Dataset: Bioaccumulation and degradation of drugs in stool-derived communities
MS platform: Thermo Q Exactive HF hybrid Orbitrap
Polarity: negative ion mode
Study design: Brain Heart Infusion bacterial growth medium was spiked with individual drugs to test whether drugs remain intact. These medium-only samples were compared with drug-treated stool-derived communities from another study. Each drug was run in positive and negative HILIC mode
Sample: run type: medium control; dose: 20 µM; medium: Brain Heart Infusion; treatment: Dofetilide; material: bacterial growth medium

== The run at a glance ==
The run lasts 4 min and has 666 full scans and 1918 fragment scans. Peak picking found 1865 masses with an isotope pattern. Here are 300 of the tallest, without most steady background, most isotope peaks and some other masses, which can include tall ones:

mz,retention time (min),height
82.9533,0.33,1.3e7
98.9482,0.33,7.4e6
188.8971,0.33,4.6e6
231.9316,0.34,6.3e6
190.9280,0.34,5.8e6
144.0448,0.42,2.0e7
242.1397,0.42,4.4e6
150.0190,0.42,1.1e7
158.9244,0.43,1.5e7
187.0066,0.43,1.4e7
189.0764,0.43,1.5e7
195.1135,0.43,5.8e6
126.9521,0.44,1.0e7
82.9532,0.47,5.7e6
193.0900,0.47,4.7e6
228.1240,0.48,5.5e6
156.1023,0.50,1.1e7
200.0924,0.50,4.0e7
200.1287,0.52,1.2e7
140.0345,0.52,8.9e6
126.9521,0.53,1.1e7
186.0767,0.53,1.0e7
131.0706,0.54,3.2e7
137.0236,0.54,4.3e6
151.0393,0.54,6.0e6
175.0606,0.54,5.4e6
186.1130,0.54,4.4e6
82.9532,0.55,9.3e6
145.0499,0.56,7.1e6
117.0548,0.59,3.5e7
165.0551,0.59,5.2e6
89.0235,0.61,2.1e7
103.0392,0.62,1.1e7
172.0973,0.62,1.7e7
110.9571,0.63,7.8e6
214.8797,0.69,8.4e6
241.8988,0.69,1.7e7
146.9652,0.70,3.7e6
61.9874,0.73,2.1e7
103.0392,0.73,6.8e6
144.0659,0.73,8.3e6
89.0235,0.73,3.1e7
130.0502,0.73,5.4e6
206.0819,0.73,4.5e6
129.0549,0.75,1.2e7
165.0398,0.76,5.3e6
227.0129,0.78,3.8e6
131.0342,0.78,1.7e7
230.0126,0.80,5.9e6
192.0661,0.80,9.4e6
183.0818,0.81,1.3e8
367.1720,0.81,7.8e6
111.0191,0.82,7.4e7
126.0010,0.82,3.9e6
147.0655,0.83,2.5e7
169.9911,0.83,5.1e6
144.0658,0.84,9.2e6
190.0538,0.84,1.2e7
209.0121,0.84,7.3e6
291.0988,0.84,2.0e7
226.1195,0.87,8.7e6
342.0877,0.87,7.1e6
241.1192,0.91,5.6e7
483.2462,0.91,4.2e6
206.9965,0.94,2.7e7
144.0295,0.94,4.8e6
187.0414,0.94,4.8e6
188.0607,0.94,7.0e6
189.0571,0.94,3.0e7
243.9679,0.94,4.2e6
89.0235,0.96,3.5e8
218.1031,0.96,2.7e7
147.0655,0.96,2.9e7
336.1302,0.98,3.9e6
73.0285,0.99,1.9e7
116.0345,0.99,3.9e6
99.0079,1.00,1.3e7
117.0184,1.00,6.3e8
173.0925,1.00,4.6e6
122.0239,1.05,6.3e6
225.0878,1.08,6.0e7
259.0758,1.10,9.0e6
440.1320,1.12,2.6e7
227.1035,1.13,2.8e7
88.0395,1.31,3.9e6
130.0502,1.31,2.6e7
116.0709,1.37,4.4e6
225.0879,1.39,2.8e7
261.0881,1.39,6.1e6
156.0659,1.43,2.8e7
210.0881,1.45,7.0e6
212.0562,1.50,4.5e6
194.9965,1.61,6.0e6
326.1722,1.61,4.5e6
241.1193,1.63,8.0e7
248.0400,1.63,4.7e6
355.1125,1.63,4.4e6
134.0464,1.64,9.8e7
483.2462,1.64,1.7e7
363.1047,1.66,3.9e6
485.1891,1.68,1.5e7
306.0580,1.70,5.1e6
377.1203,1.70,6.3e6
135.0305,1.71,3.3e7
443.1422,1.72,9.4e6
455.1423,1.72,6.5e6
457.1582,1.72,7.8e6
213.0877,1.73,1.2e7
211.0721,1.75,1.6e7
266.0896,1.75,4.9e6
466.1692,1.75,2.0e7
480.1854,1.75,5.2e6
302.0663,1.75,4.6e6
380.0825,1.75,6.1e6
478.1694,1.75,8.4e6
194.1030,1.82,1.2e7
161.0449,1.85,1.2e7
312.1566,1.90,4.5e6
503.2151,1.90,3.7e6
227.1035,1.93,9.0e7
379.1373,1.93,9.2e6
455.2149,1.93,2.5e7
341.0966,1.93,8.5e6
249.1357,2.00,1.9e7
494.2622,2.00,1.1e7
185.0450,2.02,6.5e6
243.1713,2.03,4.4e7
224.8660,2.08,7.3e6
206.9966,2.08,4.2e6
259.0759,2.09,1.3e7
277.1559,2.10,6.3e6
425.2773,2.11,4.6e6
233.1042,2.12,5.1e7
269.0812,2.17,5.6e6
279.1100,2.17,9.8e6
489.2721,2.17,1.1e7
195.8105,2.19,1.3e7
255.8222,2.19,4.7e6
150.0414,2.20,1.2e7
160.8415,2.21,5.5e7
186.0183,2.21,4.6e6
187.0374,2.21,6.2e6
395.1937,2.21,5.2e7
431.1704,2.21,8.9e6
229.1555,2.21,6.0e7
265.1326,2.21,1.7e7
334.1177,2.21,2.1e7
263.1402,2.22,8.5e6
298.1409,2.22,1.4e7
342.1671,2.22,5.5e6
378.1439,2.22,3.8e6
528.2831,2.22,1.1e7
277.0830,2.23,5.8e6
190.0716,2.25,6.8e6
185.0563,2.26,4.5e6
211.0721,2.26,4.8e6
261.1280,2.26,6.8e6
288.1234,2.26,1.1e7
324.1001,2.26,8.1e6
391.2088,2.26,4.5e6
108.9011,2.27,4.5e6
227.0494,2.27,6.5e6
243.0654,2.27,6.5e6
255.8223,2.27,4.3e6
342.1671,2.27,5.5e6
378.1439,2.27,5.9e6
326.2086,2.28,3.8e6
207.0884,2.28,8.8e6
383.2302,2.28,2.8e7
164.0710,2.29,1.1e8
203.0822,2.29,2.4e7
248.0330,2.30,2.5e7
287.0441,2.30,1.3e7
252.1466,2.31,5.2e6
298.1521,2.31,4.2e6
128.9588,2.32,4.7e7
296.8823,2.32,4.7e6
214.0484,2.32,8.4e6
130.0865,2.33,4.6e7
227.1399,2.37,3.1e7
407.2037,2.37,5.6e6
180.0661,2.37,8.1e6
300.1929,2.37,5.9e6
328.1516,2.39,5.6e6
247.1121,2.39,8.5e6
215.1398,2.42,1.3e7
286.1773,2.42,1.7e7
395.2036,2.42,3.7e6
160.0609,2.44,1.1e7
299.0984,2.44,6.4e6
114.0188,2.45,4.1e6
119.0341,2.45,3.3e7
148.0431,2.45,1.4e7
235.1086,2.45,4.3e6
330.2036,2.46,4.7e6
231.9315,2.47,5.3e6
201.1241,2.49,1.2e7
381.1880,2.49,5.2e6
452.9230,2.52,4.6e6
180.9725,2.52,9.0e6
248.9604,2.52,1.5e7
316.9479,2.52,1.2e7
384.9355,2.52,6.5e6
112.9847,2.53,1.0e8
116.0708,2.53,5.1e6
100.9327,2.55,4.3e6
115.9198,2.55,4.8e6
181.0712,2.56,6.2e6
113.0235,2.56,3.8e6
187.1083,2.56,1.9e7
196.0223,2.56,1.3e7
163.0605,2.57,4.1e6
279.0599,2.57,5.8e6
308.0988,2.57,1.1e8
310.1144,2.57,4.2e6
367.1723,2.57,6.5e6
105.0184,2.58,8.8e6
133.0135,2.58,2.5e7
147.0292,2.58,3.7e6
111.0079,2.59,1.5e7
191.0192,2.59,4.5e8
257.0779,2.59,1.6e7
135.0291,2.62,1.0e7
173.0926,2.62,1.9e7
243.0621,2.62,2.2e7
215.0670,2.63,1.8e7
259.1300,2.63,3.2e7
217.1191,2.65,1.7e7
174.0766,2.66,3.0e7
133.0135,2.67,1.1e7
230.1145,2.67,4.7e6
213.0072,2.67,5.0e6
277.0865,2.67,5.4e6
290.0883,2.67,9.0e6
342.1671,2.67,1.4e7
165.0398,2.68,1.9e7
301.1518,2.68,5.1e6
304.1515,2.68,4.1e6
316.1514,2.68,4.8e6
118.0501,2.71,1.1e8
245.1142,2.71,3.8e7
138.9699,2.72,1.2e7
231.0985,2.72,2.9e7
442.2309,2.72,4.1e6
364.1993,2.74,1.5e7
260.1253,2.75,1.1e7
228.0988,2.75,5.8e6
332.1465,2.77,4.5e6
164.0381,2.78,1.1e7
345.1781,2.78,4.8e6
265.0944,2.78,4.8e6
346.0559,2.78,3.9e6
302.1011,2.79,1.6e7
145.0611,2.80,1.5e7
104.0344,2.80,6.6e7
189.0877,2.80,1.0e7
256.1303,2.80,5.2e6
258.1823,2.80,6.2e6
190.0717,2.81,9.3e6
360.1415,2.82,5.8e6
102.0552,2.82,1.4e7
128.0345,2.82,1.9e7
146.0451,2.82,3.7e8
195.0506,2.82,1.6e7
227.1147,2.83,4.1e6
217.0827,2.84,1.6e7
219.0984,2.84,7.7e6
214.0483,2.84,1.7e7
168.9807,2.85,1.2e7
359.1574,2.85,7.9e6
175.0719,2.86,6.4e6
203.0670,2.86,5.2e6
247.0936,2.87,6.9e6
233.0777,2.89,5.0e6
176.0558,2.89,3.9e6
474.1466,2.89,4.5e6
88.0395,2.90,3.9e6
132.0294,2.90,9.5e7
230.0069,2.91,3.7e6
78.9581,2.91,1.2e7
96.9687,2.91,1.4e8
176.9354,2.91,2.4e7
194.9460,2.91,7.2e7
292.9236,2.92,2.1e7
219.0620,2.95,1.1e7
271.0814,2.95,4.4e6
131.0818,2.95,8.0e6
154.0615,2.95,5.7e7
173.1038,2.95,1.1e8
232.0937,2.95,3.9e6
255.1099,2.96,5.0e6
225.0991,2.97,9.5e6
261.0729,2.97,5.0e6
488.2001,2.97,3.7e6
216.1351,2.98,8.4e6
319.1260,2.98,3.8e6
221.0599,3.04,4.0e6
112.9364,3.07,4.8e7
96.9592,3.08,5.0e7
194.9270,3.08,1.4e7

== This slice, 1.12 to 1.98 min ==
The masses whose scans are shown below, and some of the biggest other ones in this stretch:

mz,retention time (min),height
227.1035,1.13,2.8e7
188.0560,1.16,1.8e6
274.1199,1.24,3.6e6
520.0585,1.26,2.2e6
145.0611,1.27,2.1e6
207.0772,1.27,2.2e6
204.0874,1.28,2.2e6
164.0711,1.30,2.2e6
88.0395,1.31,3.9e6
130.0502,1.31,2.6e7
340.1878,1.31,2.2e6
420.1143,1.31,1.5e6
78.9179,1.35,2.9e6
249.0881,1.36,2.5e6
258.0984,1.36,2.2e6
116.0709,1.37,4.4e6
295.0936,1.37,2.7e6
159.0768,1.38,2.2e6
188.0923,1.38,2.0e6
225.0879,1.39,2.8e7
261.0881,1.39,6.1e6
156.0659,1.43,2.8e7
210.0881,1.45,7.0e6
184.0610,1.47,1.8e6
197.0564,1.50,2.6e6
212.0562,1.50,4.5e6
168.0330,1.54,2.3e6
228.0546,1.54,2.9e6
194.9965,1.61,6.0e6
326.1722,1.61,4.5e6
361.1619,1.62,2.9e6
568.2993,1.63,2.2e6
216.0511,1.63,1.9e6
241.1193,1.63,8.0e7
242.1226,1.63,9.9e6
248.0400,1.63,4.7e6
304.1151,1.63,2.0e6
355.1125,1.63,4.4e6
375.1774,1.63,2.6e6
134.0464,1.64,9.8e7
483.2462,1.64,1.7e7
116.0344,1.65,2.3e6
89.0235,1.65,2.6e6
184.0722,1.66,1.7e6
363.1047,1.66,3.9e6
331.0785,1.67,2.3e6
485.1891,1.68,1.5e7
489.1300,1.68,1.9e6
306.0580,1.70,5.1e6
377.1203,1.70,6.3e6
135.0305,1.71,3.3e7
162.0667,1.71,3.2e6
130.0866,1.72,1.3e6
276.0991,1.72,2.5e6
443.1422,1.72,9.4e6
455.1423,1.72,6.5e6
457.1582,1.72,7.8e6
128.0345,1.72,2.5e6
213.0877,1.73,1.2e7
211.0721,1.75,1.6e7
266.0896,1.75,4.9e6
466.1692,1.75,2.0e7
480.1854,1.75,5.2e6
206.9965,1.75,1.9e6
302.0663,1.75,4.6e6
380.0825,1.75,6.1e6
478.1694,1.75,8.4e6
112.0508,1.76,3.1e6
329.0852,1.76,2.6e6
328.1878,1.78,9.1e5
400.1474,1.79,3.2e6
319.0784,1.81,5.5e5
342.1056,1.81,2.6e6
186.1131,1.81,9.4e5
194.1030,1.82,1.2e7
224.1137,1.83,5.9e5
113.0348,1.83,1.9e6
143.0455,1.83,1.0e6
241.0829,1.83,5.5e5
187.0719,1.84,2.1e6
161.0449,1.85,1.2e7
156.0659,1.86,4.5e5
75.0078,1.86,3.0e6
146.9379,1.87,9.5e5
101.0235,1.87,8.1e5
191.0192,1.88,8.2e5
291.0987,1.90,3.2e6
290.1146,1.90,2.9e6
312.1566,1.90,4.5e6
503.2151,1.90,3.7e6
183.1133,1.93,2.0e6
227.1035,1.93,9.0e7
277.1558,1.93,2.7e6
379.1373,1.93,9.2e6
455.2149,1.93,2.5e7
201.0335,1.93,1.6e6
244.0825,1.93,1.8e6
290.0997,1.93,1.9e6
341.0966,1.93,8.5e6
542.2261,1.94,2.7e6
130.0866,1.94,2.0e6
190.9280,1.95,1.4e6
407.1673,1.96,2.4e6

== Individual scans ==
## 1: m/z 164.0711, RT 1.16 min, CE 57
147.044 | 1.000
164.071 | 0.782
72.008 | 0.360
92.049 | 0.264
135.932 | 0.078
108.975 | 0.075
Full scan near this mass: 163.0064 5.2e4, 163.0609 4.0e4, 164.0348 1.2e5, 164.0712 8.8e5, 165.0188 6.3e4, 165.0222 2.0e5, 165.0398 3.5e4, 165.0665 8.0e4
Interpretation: Composition C9H10NO2-; not identified further. Estimated probability 0.99. Likely class: Carboxylic acids and derivatives.
Annotated peaks: m/z 72.008 C2H2NO2- (C7H8 lost); m/z 92.049 C6H6N- (C3H4O2 lost); m/z 147.044 C9H7O2- (NH3 lost); m/z 164.071 precursor

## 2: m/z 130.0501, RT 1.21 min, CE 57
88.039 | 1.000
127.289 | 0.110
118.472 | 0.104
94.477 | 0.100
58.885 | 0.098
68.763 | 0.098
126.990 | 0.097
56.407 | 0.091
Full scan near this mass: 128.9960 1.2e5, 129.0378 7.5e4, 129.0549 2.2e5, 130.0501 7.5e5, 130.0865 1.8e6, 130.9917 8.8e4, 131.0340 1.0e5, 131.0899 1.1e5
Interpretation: Composition C5H8NO3-; not identified further. A better scan would help confirm this. Estimated probability 0.98. The spectrum may be mixed.
Annotated peaks: m/z 88.039 C3H6NO2- (C2H2O lost)
Chance of each structure for C5H9NO3 [M-H]-: N-acetylalanine, CC(=O)NC(C)C(=O)O (0.20); N-Acetyl-beta-alanine, CC(=O)NCCC(=O)O (0.07); none of these (0.73)

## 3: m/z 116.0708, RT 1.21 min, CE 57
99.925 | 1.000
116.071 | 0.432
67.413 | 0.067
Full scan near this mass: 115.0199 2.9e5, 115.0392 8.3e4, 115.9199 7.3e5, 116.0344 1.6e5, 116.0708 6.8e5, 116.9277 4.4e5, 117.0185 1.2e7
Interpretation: Composition C5H10NO2-; not identified further. A better scan would help confirm this. The spectrum may be mixed.

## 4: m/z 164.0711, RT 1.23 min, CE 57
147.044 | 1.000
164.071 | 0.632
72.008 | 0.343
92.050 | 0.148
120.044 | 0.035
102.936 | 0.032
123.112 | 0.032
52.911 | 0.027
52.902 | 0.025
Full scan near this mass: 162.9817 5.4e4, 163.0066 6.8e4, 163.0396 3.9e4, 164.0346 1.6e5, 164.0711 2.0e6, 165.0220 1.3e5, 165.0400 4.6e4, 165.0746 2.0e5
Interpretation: Composition C9H10NO2-; not identified further. Estimated probability 0.99. Likely class: Carboxylic acids and derivatives.
Annotated peaks: m/z 72.008 C2H2NO2- (C7H8 lost); m/z 92.050 C6H6N- (C3H4O2 lost); m/z 147.044 C9H7O2- (NH3 lost); m/z 164.071 precursor

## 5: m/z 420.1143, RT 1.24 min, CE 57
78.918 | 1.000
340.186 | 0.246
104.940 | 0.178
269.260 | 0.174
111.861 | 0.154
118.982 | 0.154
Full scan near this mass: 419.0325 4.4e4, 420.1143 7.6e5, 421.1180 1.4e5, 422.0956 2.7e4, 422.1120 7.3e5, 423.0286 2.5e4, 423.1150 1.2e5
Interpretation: Ion formula probably C17H23BrN7O-. A better scan would help confirm this. Estimated probability 0.80.
Annotated peaks: m/z 78.918 Br-; m/z 340.186 C17H22N7O- (HBr lost)

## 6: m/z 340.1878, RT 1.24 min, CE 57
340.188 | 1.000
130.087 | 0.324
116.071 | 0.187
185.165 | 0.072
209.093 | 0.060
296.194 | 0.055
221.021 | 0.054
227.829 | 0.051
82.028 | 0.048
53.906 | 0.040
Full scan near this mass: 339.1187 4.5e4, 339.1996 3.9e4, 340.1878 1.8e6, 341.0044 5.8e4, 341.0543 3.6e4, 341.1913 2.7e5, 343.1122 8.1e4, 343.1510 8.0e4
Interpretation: Likely formula C16H27N3O5 ([M-H]-, ion C16H26N3O5-). Estimated probability 0.90.
Annotated peaks: m/z 82.028 C4H4NO-; m/z 116.071 C5H10NO2-; m/z 130.087 C6H12NO2-; m/z 185.165 C10H21N2O-; m/z 209.093 C10H13N2O3-; m/z 296.194 C15H26N3O3- (CO2 lost); m/z 340.188 precursor
Chance of each structure for C16H27N3O5 [M-H]-: CCC(C)C(NC(=O)C1CCC(=O)N1)C(=O)NC(C(=O)O)C(C)C (in silico) (0.13); CC(C)CC(NC(=O)C1CCC(=O)N1)C(=O)NC(C(=O)O)C(C)C (in silico) (0.04); none of these (0.83)

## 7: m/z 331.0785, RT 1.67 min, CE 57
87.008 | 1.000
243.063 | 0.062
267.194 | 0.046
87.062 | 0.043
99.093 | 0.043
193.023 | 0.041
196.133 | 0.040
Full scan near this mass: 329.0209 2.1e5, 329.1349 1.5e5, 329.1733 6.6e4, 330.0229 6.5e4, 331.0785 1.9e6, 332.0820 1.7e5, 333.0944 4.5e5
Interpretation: Candidate ion formulas, none certain: C12H15N2O9-, score 0.71. The first would be C12H16N2O9 as [M-H]-. If C12H15N2O9-: peaks explained: 243.063 C9H11N2O6-, 193.023 C8H5N2O4-, 99.093 C5H11N2-, 87.008 C3H3O3-. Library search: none.

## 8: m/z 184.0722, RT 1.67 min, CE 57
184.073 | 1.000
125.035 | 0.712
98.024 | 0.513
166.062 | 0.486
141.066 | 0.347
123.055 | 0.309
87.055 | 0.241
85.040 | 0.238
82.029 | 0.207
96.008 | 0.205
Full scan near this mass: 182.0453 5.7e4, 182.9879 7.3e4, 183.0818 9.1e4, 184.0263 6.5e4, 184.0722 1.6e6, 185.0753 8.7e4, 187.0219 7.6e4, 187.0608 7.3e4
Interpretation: [M-H]- of C7H11N3O3; a weak lead is 2-(5-methyl-3,6-dioxopiperazin-2-yl)acetamide, CC1NC(=O)C(CC(N)=O)NC1=O or something close to it. Estimated probability 0.68. Likely class: Carboxylic acids and derivatives.
Annotated peaks: m/z 82.029 C4H4NO-; m/z 85.040 C3H5N2O- (C4H5NO2 lost); m/z 87.055 C3H7N2O- (C4H3NO2 lost); m/z 96.008 C4H2NO2- (C3H8N2O lost); m/z 98.024 C4H4NO2- (C3H6N2O lost); m/z 123.055 C6H7N2O- (CH3NO2 lost); m/z 125.035 C5H5N2O2- (C2H5NO lost); m/z 141.066 C6H9N2O2- (HNCO lost); m/z 166.062 C7H8N3O2- (H2O lost); m/z 184.073 precursor

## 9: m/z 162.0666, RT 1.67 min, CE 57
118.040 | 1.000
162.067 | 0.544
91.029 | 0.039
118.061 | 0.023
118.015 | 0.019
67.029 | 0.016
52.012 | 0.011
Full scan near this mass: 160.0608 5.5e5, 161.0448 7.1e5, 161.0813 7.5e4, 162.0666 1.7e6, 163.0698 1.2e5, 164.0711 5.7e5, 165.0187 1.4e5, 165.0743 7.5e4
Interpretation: Ion formula probably C8H8N3O-. Estimated probability 0.72.
Annotated peaks: m/z 118.040 C6H4N3- (C2H4O lost); m/z 162.067 precursor

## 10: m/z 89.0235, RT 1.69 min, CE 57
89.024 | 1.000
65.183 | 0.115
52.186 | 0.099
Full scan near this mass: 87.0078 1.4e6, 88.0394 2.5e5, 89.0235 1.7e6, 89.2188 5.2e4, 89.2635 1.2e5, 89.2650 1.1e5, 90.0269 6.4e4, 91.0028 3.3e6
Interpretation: Composition C3H5O3-; not identified further. A better scan would help confirm this.

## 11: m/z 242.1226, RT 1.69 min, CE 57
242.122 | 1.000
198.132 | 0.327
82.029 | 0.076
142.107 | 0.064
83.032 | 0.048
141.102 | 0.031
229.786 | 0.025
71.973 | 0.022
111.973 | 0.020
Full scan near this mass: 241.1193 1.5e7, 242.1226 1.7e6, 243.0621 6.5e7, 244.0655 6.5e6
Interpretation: Ion formula probably C11H17N2O4-. What was isolated is the M+1 isotope of that ion.

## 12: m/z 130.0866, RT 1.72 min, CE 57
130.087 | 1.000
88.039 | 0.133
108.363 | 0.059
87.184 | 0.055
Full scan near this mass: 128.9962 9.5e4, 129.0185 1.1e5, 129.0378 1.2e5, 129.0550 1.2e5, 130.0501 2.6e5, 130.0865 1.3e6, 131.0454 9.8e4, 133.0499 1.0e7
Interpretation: Composition C6H12NO2-; not identified further. Estimated probability 0.98. Likely class: Carboxylic acids and derivatives. A better scan would help confirm this.
Annotated peaks: m/z 88.039 C3H6NO2- (C3H6 lost); m/z 130.087 precursor

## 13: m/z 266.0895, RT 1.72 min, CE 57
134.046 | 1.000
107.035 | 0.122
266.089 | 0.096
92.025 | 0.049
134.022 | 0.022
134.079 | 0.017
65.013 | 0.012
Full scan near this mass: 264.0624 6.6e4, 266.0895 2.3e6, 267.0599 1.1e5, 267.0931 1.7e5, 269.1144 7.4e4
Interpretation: Likely Adenosine, Nc1ncnc2c1ncn2C1OC(CO)C(O)C1O (C10H13N5O4, [M-H]-). Estimated probability 0.78.
Annotated peaks: m/z 92.025 C4H2N3-; m/z 134.046 C5H4N5- deprotonated adenine; m/z 266.089 precursor
Chance of each structure for C10H13N5O4 [M-H]-: Adenosine, Nc1ncnc2c1ncn2C1OC(CO)C(O)C1O (0.78); none of these (0.22)

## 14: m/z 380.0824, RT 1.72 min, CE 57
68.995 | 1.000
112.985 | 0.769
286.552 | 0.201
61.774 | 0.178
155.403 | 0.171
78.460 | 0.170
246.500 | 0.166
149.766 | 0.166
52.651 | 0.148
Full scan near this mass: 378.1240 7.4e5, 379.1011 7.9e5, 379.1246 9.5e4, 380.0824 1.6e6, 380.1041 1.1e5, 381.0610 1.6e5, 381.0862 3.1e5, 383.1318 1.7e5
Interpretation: Comes out with scan 13, and the two masses fit one molecule, C10H13N5O4, as [M-H]- there and [M+CF3COO]- here. Likely Adenosine, Nc1ncnc2c1ncn2C1OC(CO)C(O)C1O (C10H13N5O4, [M+CF3COO]-). Another ion of the same compound would help confirm this. Estimated probability 0.73.
Annotated peaks: m/z 68.995 CF3-; m/z 112.985 C2F3O2-

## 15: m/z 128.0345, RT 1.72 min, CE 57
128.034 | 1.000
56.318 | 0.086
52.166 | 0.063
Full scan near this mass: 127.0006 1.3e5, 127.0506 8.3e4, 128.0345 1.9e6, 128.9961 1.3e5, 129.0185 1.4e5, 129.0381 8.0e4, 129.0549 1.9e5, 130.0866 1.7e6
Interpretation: Composition C5H6NO3-; not identified further. A better scan would help confirm this.

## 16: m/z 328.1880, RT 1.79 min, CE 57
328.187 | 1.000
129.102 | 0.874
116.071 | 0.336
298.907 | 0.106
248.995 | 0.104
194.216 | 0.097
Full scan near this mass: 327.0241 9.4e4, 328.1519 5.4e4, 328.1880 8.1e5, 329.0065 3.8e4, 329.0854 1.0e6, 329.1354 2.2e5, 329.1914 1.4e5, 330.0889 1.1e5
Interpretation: Composition C15H26N3O5-; not identified further. A better scan would help confirm this. Estimated probability 0.92.
Annotated peaks: m/z 116.071 C5H10NO2-; m/z 129.102 C6H13N2O-; m/z 328.187 precursor

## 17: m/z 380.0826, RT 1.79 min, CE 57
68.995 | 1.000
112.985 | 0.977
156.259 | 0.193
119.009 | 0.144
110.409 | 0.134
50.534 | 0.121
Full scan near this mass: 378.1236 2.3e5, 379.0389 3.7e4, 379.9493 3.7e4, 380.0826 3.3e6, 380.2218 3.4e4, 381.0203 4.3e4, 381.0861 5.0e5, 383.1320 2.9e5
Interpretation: Elutes with scan 13, and the two masses fit one molecule, C10H13N5O4, as [M-H]- there and [M+CF3COO]- here. Likely Adenosine, Nc1ncnc2c1ncn2C1OC(CO)C(O)C1O (C10H13N5O4, [M+CF3COO]-). Another ion of the same compound would help confirm this. Estimated probability 0.73.
Annotated peaks: m/z 68.995 CF3-; m/z 112.985 C2F3O2-

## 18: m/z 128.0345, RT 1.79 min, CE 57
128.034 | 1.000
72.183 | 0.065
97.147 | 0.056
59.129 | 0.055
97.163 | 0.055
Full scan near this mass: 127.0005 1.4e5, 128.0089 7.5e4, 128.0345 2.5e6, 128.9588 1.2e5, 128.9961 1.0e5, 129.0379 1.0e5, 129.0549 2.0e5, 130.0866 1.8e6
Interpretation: Ion formula probably C5H6NO3-. A better scan would help confirm this.

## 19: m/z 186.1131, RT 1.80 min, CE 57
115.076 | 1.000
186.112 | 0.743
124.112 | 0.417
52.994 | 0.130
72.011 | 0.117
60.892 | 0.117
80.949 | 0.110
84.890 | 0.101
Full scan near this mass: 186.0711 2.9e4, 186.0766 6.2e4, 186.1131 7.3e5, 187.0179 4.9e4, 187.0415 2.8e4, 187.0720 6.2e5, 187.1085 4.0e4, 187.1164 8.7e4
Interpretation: Likely formula C9H17NO3 ([M-H]-, ion C9H16NO3-). Estimated probability 0.74.
Annotated peaks: m/z 115.076 C6H11O2- (C3H5NO lost); m/z 124.112 C8H14N- (CH2O3 lost); m/z 186.112 precursor

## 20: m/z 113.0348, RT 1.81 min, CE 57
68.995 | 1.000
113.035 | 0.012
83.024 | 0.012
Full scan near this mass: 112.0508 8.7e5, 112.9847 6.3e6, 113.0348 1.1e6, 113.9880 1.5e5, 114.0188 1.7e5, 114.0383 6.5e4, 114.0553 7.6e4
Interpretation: Composition C4H5N2O2-; not identified further. Possibly formed in the source. Much of the strong signal is not assigned to this ion. The spectrum may be mixed.

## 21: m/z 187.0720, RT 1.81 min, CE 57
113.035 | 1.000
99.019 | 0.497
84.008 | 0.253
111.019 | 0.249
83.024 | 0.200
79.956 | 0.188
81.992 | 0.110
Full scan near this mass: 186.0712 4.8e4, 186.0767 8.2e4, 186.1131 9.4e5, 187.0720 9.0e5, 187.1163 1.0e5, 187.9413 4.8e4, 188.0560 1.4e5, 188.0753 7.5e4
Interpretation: Composition C7H11N2O4-; not identified further. Estimated probability 1.00.
Annotated peaks: m/z 81.992 C3NO2-; m/z 83.024 C3H3N2O-; m/z 84.008 C3H2NO2-; m/z 99.019 C3H3N2O2- (C4H8O2 lost); m/z 111.019 C4H3N2O2- (C3H8O2 lost); m/z 113.035 C4H5N2O2- (C3H6O2 lost)

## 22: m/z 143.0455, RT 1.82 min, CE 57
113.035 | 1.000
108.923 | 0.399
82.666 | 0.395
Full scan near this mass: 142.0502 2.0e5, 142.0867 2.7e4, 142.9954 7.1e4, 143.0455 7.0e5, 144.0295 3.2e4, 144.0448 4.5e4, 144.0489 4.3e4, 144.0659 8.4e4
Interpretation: Likely formula C5H8N2O3 ([M-H]-, ion C5H7N2O3-). A better scan would help confirm this. Estimated probability 0.81.
Annotated peaks: m/z 113.035 C4H5N2O2- (CH2O lost)
Chance of each structure for C5H8N2O3 [M-H]-: 3-(hydroxymethyl)piperazine-2,5-dione, O=C1CNC(=O)C(CO)N1 (0.30); 5-(hydroxymethyl)-1-methylimidazolidine-2,4-dione, CN1C(=O)NC(=O)C1CO (0.04); none of these (0.66)

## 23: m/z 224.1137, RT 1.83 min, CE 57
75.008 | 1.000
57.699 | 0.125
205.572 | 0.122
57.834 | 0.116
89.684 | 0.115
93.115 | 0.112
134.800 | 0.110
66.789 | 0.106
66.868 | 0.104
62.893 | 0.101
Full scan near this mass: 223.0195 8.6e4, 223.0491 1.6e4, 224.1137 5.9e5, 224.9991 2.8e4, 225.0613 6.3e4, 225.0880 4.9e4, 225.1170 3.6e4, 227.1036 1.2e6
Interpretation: Ion formula probably C8H18NO6-. Much of the strong signal is not assigned to this ion.

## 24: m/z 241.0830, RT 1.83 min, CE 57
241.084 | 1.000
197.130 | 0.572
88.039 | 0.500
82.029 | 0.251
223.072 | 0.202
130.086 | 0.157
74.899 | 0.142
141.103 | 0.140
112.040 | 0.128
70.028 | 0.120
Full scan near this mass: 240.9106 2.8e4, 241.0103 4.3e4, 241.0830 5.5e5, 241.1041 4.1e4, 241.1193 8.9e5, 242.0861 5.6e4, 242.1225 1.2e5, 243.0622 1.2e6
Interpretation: Losses from the precursor: H2O to 223.072. Formula: undetermined. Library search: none. The spectrum may be mixed.

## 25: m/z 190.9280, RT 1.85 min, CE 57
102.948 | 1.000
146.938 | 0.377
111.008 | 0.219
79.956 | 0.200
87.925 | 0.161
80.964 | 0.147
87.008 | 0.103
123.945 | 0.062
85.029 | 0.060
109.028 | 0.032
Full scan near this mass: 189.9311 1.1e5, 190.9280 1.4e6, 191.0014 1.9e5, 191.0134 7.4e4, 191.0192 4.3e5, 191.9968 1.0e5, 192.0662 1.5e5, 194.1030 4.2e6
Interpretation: Likely inorganic or metal-containing ion. Estimated probability 0.80.

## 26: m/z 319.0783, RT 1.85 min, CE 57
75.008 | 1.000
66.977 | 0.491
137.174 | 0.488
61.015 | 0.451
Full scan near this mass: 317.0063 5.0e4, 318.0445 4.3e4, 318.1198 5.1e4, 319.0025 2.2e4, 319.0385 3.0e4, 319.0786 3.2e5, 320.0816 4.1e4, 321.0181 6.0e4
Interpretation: Ion formula probably C11H15N2O9-. A better scan would help confirm this. Estimated probability 0.87.
Annotated peaks: m/z 75.008 C2H3O3-

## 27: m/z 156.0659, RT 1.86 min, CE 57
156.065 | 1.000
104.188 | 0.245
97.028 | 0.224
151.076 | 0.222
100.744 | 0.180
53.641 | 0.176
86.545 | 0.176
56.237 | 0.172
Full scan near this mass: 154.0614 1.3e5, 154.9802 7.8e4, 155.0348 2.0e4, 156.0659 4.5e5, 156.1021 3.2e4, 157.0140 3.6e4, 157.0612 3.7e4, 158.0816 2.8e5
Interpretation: Ion formula probably C7H10NO3-. A better scan would help confirm this.

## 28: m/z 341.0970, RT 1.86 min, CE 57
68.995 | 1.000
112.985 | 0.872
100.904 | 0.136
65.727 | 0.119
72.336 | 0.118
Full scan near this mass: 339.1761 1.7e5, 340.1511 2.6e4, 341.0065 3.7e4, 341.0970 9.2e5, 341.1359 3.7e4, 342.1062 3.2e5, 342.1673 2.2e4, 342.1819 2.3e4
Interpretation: [M+CF3COO]- of C10H16N2O4; a weak lead is Pyroglutamylvaline, CC(C)C(NC(=O)C1CCC(=O)N1)C(=O)O or something close to it. Estimated probability 0.57. Likely class: Carboxylic acids and derivatives. Another ion of the same compound would help confirm this.
Annotated peaks: m/z 68.995 CF3-; m/z 112.985 C2F3O2-

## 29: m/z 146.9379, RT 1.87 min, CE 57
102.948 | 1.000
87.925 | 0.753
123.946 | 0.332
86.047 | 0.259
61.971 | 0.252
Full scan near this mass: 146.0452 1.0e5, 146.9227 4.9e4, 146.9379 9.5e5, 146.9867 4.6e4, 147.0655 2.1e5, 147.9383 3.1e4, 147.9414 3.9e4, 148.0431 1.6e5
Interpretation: Likely inorganic or metal-containing ion. Estimated probability 0.65.

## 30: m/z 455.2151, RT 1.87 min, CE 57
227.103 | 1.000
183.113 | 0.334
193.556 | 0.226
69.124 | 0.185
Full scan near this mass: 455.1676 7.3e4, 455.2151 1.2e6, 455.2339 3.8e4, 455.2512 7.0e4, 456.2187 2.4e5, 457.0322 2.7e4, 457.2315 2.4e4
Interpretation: Comes out with scan 28, and the two masses fit one molecule, C10H16N2O4, as [M+CF3COO]- there and [2M-H]- here. The ion is then C20H31N4O8-.
Annotated peaks: m/z 183.113 C9H15N2O2-; m/z 227.103 C10H15N2O4-

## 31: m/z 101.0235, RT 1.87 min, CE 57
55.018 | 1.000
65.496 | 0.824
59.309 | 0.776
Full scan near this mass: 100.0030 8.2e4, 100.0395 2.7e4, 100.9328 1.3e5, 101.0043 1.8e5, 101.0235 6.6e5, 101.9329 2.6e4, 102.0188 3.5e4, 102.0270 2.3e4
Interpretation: Ion formula probably C4H5O3-. A better scan would help confirm this.

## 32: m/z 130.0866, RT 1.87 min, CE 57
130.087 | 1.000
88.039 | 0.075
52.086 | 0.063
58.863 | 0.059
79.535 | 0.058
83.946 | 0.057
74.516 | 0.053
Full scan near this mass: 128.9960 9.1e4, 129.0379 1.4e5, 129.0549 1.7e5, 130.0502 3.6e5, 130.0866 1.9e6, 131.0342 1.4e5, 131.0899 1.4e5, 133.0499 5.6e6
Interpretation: Ion formula probably C6H12NO2-. A better scan would help confirm this.

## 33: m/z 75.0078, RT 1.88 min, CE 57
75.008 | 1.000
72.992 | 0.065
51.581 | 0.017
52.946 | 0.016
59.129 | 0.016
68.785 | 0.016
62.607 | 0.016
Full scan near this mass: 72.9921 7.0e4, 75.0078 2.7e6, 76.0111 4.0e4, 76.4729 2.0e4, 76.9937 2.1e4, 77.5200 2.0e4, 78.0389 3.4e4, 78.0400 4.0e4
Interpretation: Ion formula probably C2H3O3-.

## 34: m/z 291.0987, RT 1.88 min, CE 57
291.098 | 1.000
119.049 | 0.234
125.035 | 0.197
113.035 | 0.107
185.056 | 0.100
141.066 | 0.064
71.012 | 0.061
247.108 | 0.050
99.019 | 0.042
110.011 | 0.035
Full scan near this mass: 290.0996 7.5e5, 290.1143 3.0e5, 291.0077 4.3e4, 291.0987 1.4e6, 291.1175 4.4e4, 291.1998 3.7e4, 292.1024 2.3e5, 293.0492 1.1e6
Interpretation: Likely formula C14H16N2O5 ([M-H]-, ion C14H15N2O5-). Estimated probability 0.95. Likely class: Carboxylic acids and derivatives.
Annotated peaks: m/z 71.012 C3H3O2-; m/z 99.019 C3H3N2O2-; m/z 113.035 C4H5N2O2-; m/z 119.049 C8H7O-; m/z 125.035 C5H5N2O2-; m/z 141.066 C6H9N2O2-; m/z 185.056 C7H9N2O4-; m/z 247.108 C13H15N2O3- (CO2 lost); m/z 291.098 precursor
Chance of each structure for C14H16N2O5 [M-H]-: O=C(O)CCC1NC(=O)C(Cc2ccc(O)cc2)NC1=O (in silico) (0.21); none of these (0.79)

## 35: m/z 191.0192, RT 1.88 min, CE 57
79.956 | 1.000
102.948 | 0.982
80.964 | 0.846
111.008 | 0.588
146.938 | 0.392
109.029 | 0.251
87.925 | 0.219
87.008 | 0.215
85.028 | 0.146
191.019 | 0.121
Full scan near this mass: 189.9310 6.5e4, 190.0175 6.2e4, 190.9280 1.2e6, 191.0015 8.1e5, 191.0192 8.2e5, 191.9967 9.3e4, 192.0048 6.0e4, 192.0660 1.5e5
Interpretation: Composition C6H7O7-; not identified further. Much of the strong signal is not assigned to this ion. The spectrum may be mixed.

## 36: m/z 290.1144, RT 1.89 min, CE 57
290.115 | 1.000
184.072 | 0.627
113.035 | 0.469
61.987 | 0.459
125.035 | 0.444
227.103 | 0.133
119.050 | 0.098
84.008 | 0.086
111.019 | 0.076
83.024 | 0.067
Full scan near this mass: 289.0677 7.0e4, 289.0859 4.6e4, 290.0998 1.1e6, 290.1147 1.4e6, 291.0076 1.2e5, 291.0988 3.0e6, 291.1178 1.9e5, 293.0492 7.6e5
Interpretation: Composition C14H16N3O4-; not identified further. Estimated probability 0.95. Likely class: Carboxylic acids and derivatives.
Annotated peaks: m/z 83.024 C3H3N2O-; m/z 84.008 C3H2NO2-; m/z 111.019 C4H3N2O2-; m/z 113.035 C4H5N2O2-; m/z 119.050 C8H7O-; m/z 125.035 C5H5N2O2-; m/z 184.072 C7H10N3O3-; m/z 290.115 precursor

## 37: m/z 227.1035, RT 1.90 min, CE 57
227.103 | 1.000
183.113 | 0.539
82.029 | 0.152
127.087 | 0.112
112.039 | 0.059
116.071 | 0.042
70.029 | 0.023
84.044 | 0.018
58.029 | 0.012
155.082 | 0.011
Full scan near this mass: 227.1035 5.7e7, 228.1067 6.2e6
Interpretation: Appears at about the same time as scan 28, and together they fit one molecule, C10H16N2O4, as [M+CF3COO]- there and [M-H]- here. The ion is then C10H15N2O4-.
Annotated peaks: m/z 70.029 C3H4NO-; m/z 82.029 C4H4NO-; m/z 112.039 C5H6NO2-; m/z 116.071 C5H10NO2-; m/z 127.087 C6H11N2O-; m/z 183.113 C9H15N2O2- (CO2 lost); m/z 227.103 precursor

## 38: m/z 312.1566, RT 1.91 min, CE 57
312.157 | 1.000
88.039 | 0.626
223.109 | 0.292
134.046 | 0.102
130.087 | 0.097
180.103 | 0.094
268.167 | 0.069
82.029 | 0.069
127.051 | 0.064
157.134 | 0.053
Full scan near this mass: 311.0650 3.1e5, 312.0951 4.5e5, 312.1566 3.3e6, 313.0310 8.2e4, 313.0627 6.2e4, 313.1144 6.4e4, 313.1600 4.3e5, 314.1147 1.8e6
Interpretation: Composition C14H22N3O5-; not identified further. Estimated probability 0.99.
Annotated peaks: m/z 82.029 C4H4NO-; m/z 88.039 C3H6NO2-; m/z 127.051 C5H7N2O2-; m/z 130.087 C6H12NO2-; m/z 134.046 C4H8NO4-; m/z 157.134 C8H17N2O-; m/z 180.103 C10H14NO2-; m/z 223.109 C11H15N2O3- (C3H7NO2 lost); m/z 268.167 C13H22N3O3- (CO2 lost); m/z 312.157 precursor

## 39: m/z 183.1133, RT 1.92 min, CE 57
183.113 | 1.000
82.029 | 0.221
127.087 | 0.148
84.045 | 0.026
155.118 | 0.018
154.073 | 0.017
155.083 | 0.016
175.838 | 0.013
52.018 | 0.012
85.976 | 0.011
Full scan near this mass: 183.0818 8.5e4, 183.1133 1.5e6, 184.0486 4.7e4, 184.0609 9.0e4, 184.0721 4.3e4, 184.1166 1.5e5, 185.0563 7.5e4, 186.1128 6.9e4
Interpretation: Composition C9H15N2O2-; not identified further. Estimated probability 1.00. Likely class: Carboxylic acids and derivatives. Possibly formed in the source.
Annotated peaks: m/z 52.018 C3H2N-; m/z 82.029 C4H4NO-; m/z 84.045 C4H6NO- (C5H9NO lost); m/z 127.087 C6H11N2O- (C3H4O lost); m/z 155.083 C7H11N2O2- (C2H4 lost); m/z 155.118 C8H15N2O- (CO lost); m/z 183.113 precursor

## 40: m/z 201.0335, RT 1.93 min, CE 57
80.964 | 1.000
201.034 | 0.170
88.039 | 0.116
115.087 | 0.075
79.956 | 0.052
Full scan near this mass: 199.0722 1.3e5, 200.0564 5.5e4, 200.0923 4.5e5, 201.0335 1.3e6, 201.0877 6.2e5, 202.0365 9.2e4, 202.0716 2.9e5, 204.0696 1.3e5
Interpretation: Likely formula C7H10N2O3S ([M-H]-, ion C7H9N2O3S-). Estimated probability 0.99.
Annotated peaks: m/z 80.964 HO3S-; m/z 88.039 C3H6NO2-; m/z 201.034 precursor
Chance of each structure for C7H10N2O3S [M-H]-: (4-aminoanilino)methanesulfonic acid, Nc1ccc(NCS(=O)(=O)O)cc1 (0.14); (2,5-diaminophenyl)methanesulfonic acid, Nc1ccc(N)c(CS(=O)(=O)O)c1 (0.07); none of these (0.79)

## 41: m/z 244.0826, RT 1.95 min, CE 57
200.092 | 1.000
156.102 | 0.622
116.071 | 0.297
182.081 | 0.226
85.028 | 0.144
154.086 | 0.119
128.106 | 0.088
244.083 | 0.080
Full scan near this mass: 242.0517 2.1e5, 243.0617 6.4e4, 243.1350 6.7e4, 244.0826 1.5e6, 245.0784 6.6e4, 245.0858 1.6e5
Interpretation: Likely formula C10H15NO6 ([M-H]-, ion C10H14NO6-). Estimated probability 0.99. Likely class: Carboxylic acids and derivatives.
Annotated peaks: m/z 85.028 C4H5O2-; m/z 116.071 C5H10NO2-; m/z 128.106 C7H14NO-; m/z 154.086 C8H12NO2- (C2H2O4 lost); m/z 156.102 C8H14NO2- (C2O4 lost); m/z 182.081 C9H12NO3- (CH2O3 lost); m/z 200.092 C9H14NO4- (CO2 lost); m/z 244.083 precursor

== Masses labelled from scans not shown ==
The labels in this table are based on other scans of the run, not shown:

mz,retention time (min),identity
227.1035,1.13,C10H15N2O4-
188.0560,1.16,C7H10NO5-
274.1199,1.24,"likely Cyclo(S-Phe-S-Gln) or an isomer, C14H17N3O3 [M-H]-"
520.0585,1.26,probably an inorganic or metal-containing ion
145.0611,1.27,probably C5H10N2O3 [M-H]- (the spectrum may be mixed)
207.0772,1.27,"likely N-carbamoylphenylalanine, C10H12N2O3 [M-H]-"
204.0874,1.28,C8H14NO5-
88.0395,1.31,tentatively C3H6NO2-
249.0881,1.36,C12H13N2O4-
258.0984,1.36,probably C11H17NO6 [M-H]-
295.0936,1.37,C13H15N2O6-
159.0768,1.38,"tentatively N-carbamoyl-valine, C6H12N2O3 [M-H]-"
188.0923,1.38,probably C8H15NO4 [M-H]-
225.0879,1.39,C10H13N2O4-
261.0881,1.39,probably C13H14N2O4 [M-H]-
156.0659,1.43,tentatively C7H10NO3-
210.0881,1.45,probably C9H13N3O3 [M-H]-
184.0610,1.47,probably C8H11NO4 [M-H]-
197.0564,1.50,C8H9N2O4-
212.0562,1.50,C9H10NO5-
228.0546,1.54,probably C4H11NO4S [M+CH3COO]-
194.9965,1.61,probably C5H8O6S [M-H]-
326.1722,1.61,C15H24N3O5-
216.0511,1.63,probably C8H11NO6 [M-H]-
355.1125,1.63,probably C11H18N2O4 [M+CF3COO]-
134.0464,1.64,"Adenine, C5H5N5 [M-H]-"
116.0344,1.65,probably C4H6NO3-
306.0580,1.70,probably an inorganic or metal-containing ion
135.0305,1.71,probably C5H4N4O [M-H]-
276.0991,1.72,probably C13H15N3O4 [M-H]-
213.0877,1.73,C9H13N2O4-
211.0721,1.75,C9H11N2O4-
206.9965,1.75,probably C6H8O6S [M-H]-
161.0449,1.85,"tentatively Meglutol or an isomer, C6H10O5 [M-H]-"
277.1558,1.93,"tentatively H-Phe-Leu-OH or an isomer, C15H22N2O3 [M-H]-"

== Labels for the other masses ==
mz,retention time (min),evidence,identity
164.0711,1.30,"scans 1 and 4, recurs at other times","C9H10NO2- (perhaps background, or a peak's tail)"
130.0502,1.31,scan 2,probably C5H8NO3- (the spectrum may be mixed)
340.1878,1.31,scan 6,probably C16H27N3O5 [M-H]-
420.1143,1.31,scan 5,tentatively C17H23BrN7O-
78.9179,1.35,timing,probably an in-source fragment of the molecule that gives 420.1143 (tentatively C17H23BrN7O-)
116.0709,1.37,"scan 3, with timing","C5H10NO2-, probably an in-source fragment of the molecule that gives 340.1878 (C16H27N3O5)"
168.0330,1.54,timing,probably [M-H]- of the molecule that gives 228.0546 (C4H11NO4S)
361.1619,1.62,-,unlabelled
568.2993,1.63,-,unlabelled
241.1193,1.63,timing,probably [M-H]- of the molecule that gives 355.1125 (C11H18N2O4)
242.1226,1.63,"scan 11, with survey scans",probably an isotope peak of 241.1193
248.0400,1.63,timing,probably [M+CF3COO]- of the molecule that gives 134.0464 (Adenine)
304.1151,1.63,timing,probably [M+NO3]- of the molecule that gives 355.1125 (C11H18N2O4)
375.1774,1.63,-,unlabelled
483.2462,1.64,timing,probably [2M-H]- of the molecule that gives 355.1125 (C11H18N2O4)
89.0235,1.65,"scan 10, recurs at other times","probably C3H5O3- (perhaps background, or a peak's tail)"
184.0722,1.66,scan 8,"tentatively 2-(5-methyl-3,6-dioxopiperazin-2-yl)acetamide or an isomer, C7H11N3O3 [M-H]-"
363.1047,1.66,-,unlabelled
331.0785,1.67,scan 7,unlabelled
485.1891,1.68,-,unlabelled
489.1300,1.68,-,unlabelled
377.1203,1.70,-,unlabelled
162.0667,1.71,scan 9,tentatively C8H8N3O-
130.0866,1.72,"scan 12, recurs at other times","probably C6H12NO2- (perhaps background, or a peak's tail)"
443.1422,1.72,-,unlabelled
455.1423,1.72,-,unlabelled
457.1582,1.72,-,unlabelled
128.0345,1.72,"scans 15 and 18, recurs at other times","probably C5H6NO3- (perhaps background, or a peak's tail)"
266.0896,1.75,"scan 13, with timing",probably [M-H]- of the molecule that gives 380.0825 (likely Adenosine)
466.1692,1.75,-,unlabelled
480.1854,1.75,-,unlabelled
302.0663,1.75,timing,probably [M+Cl]- of the molecule that gives 380.0825 (likely Adenosine)
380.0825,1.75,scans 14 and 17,"likely Adenosine, C10H13N5O4 [M+CF3COO]-"
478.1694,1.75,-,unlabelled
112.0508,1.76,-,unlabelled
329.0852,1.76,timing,probably [M+NO3]- of the molecule that gives 380.0825 (likely Adenosine)
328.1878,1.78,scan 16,probably C15H26N3O5-
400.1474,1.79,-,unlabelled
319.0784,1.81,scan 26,tentatively C11H15N2O9-
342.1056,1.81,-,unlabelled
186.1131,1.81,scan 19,probably C9H17NO3 [M-H]-
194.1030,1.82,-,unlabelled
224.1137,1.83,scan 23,tentatively C8H18NO6- (the spectrum may be mixed)
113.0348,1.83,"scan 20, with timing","C4H5N2O2-, probably an in-source fragment of the molecule that gives 143.0455 (C5H8N2O3)"
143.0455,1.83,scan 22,probably C5H8N2O3 [M-H]-
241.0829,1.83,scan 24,unlabelled
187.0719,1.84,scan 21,C7H11N2O4-
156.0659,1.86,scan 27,tentatively C7H10NO3-
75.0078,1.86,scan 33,tentatively C2H3O3-
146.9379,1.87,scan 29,probably an inorganic or metal-containing ion
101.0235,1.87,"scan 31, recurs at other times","tentatively C4H5O3- (perhaps background, or a peak's tail)"
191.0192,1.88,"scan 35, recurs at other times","probably C6H7O7- (the spectrum may be mixed) (perhaps background, or a peak's tail)"
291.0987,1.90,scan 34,probably C14H16N2O5 [M-H]-
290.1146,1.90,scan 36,C14H16N3O4-
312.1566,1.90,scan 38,C14H22N3O5-
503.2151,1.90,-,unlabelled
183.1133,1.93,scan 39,C9H15N2O2-
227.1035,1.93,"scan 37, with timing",probably [M-H]- of the molecule that gives 341.0966 (tentatively Pyroglutamylvaline or an isomer)
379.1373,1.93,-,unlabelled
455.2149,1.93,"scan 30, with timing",probably [2M-H]- of the molecule that gives 341.0966 (tentatively Pyroglutamylvaline or an isomer)
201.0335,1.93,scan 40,probably C7H10N2O3S [M-H]-
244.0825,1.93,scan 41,probably C10H15NO6 [M-H]-
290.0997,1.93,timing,probably [M+NO3]- of the molecule that gives 341.0966 (tentatively Pyroglutamylvaline or an isomer)
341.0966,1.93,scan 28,"tentatively Pyroglutamylvaline or an isomer, C10H16N2O4 [M+CF3COO]-"
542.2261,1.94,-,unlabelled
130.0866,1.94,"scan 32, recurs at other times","tentatively C6H12NO2- (perhaps background, or a peak's tail)"
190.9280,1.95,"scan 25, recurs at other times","probably an inorganic or metal-containing ion (perhaps background, or a peak's tail)"
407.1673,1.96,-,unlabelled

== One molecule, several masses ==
- At 1.31 min, 2 masses probably come from one molecule, C16H27N3O5: 340.1878 [M-H]- and 116.0709 fragment.
- At 1.54 min, 2 masses probably come from one molecule, C4H11NO4S: 228.0546 [M+CH3COO]- and 168.0330 [M-H]-.
- At 1.63 min, 4 masses probably come from one molecule, C11H18N2O4: 355.1125 [M+CF3COO]-, 241.1193 [M-H]-, 304.1151 [M+NO3]- and 483.2462 [2M-H]-.
- At 1.64 min, 2 masses probably come from one molecule, Adenine (C5H5N5): 134.0464 [M-H]- and 248.0400 [M+CF3COO]-.
- At 1.75 min, 4 masses probably come from one molecule, likely Adenosine (C10H13N5O4): 380.0825 [M+CF3COO]-, 266.0896 [M-H]-, 302.0663 [M+Cl]- and 329.0852 [M+NO3]-.
- At 1.83 min, 2 masses probably come from one molecule, C5H8N2O3: 143.0455 [M-H]- and 113.0348 fragment.
- At 1.93 min, 4 masses probably come from one molecule, tentatively Pyroglutamylvaline or an isomer (C10H16N2O4): 341.0966 [M+CF3COO]-, 227.1035 [M-H]-, 290.0997 [M+NO3]- and 455.2149 [2M-H]-.